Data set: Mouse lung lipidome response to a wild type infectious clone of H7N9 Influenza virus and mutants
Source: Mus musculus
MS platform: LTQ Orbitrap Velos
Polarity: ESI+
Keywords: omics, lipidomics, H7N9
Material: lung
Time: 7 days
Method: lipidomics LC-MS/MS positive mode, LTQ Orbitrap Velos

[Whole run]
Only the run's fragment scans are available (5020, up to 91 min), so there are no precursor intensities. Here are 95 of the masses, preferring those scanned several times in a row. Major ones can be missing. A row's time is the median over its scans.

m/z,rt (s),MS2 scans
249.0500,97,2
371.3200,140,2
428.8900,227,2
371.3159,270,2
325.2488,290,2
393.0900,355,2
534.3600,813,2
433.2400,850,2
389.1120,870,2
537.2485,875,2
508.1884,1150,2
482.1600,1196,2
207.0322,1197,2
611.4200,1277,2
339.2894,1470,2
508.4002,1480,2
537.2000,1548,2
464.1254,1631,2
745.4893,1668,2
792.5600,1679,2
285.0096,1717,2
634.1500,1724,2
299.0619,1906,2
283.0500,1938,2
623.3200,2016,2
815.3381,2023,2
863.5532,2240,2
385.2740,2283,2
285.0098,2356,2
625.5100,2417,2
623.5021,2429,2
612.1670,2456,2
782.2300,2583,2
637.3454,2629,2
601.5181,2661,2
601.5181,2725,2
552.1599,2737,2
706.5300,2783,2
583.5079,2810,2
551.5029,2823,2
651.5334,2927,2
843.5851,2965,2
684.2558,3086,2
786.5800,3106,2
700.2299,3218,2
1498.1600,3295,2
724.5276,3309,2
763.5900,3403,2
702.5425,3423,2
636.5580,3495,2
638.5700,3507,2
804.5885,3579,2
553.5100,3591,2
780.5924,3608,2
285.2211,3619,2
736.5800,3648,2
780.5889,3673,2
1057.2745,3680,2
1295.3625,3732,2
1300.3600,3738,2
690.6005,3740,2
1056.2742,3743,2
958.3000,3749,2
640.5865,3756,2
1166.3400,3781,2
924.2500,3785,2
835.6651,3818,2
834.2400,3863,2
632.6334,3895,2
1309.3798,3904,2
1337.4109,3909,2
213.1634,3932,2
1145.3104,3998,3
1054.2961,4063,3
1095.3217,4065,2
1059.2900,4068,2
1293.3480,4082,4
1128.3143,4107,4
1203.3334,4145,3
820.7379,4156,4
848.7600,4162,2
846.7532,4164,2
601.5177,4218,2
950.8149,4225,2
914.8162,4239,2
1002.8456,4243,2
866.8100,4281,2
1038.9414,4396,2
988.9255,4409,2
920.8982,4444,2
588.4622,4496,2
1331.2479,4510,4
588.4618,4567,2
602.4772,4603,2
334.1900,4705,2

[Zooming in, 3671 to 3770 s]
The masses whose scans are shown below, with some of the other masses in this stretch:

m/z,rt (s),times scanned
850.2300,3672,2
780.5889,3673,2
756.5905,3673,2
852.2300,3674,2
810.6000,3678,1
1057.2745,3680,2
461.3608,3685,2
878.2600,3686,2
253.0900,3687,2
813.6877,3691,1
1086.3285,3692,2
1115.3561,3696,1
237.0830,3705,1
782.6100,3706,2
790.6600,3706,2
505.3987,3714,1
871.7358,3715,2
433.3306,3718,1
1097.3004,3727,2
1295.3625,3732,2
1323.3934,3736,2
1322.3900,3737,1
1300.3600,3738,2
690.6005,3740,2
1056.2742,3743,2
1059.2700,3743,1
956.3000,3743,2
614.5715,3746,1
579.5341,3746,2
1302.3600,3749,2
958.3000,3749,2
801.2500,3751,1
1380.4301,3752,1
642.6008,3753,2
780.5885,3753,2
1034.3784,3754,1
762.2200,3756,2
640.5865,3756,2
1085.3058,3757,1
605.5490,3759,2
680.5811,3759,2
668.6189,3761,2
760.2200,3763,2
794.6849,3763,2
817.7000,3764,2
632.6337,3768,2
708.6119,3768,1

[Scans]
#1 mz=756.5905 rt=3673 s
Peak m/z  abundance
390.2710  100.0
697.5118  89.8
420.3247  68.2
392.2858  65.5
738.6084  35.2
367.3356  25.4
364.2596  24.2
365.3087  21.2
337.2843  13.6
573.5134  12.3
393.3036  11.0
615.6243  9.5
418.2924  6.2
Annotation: Tentative composition C43H83NO7P+.

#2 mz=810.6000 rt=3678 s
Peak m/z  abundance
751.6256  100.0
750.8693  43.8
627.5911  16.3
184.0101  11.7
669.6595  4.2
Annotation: Composition C46H85NO8P+; not identified further.

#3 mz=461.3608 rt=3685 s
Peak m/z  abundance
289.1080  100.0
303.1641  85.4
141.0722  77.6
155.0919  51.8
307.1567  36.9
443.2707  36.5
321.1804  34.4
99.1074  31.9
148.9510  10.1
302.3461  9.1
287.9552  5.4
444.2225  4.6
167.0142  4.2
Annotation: Composition C29H49O4+; not identified further. This scan alone may not settle the call. Some main peaks are unassigned, so the spectrum may be mixed.

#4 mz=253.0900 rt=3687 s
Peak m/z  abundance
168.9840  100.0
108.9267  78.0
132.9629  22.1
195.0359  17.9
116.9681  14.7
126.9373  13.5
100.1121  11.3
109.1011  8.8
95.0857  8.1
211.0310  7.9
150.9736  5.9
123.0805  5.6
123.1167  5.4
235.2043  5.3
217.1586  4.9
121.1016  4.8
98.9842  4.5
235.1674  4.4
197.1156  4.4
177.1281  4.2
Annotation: Small ions: 123.1167 C9H15+, 123.0805 C8H11O+, 109.1011 C8H13+, 95.0857 C7H11+.

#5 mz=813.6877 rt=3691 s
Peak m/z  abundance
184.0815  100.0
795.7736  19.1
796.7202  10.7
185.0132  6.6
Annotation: Tentative composition C47H94N2O6P+. This ion alone may not settle the call.

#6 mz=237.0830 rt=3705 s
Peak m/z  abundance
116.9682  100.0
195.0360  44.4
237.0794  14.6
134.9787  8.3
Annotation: Likely inorganic or metal-containing ion.

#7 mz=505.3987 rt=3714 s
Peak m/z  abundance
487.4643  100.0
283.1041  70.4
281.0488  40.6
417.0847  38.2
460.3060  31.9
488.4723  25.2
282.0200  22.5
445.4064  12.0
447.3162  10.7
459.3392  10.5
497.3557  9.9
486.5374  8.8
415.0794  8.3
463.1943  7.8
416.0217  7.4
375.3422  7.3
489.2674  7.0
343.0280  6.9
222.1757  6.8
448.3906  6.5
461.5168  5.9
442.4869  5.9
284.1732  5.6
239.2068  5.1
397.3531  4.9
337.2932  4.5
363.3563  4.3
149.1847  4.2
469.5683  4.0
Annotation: Tentative composition C30H53N2O4+. This scan alone may not settle the call. Some main peaks are unassigned, so the spectrum may be mixed.

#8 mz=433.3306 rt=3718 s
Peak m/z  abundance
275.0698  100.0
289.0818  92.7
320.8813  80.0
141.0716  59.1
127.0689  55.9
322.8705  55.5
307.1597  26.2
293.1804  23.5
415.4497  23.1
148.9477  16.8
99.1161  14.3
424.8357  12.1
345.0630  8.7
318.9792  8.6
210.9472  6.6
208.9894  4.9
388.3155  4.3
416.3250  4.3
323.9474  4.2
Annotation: Tentative composition C27H45O4+. Some main peaks are unassigned, so the spectrum may be mixed.

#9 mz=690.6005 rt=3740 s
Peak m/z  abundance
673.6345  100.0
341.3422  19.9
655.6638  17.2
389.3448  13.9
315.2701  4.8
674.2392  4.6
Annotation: Composition C43H80NO5+; not identified further. This scan alone may not settle the call. Some main peaks are unassigned, so the spectrum may be mixed.

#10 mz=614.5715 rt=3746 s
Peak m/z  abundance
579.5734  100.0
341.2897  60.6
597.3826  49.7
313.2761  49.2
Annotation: Composition C37H76NO5+; not identified further. This scan alone may not settle the call. Some main peaks are unassigned, so the spectrum may be mixed.

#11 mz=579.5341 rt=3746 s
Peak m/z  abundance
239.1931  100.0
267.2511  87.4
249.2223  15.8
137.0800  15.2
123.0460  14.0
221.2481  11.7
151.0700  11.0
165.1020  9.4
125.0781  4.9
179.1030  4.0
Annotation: Composition C37H71O4+; not identified further. This scan alone may not settle the call.

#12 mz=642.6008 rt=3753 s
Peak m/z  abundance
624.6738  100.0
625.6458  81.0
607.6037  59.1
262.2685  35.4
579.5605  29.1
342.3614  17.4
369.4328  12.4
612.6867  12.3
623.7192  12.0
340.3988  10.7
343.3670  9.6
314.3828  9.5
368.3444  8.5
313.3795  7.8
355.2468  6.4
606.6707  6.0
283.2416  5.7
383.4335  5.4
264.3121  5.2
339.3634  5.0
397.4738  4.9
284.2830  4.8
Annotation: Tentative composition C39H80NO5+. This scan alone may not settle the call. Some main peaks are unassigned, so the spectrum may be mixed.

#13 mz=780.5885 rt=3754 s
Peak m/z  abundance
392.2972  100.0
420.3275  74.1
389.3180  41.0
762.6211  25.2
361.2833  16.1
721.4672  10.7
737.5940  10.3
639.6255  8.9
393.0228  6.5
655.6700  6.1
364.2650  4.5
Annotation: Tentative composition C45H83NO7P+. This scan alone may not settle the call.

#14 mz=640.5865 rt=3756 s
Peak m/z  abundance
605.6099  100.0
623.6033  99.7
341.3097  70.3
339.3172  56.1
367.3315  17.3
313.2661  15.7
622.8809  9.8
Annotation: Tentative composition C39H78NO5+. Some main peaks are unassigned, so the spectrum may be mixed.

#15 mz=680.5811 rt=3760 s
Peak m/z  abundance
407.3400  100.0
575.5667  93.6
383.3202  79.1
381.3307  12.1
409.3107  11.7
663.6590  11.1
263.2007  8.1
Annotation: Tentative composition C41H78NO6+.
Peak formulas, by exact mass: 263.2007 C17H27O2+; 407.3400 C25H45NO3+•

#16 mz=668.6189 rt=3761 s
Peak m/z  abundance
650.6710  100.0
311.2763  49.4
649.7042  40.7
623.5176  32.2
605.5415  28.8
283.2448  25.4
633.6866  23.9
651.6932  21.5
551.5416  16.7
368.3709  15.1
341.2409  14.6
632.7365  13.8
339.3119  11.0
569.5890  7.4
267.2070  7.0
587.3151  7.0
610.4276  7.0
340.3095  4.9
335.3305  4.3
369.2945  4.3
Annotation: Tentative composition C41H82NO5+.

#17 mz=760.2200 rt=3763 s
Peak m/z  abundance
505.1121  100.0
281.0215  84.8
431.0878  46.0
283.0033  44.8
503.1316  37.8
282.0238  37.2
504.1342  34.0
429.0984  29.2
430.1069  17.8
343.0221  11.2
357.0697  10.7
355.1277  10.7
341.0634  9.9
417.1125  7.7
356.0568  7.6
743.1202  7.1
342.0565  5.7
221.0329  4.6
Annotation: Likely siloxane background ion. This scan alone may not settle the call.

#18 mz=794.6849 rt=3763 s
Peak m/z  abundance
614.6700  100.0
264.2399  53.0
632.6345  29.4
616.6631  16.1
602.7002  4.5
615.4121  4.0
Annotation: Likely the lipid HexCer 42:1;O2 (C48H93NO8, [M+H-H2O]+).
Peak formulas, by exact mass: 632.6345 C42H82NO2+

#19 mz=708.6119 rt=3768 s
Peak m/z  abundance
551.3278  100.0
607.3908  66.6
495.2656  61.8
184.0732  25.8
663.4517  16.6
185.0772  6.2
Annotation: Tentative composition C43H82NO6+. The call may need more than this one scan. Some main peaks are unassigned, so the spectrum may be mixed.

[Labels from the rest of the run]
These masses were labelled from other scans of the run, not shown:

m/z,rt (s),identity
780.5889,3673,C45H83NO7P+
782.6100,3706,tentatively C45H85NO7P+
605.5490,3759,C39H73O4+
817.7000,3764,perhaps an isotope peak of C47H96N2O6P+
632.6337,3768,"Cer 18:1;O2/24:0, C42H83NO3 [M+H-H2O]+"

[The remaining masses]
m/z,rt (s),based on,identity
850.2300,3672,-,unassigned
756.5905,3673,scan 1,tentatively C43H83NO7P+
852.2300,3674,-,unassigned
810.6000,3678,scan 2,probably C46H85NO8P+
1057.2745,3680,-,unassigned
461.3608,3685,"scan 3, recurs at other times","probably C29H49O4+ (the spectrum may be mixed) (perhaps background, or a peak's tail)"
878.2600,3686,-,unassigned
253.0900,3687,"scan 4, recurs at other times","unassigned (perhaps background, or a peak's tail)"
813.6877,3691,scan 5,tentatively C47H94N2O6P+
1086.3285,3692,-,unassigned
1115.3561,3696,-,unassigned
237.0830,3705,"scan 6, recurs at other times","probably an inorganic or metal-containing ion (perhaps background, or a peak's tail)"
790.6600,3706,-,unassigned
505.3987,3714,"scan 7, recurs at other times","tentatively C30H53N2O4+ (the spectrum may be mixed) (perhaps background, or a peak's tail)"
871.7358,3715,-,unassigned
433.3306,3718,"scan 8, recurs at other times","tentatively C27H45O4+ (the spectrum may be mixed) (perhaps background, or a peak's tail)"
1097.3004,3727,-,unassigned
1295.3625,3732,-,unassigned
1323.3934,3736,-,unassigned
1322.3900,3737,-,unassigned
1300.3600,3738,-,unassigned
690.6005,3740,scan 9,probably C43H80NO5+ (the spectrum may be mixed)
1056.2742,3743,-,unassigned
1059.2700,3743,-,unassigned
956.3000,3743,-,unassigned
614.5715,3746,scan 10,probably C37H76NO5+ (the spectrum may be mixed)
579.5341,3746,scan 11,probably C37H71O4+
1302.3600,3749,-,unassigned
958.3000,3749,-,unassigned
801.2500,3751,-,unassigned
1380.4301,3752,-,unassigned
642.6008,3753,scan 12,tentatively C39H80NO5+ (the spectrum may be mixed)
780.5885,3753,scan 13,tentatively C45H83NO7P+
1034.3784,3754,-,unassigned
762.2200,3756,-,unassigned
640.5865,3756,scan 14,tentatively C39H78NO5+ (the spectrum may be mixed)
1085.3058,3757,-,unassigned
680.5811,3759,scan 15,tentatively C41H78NO6+
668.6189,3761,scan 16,tentatively C41H82NO5+
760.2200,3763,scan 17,probably a siloxane background ion
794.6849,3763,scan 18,"likely HexCer 42:1;O2, C48H93NO8 [M+H-H2O]+"
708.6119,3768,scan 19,tentatively C43H82NO6+ (the spectrum may be mixed)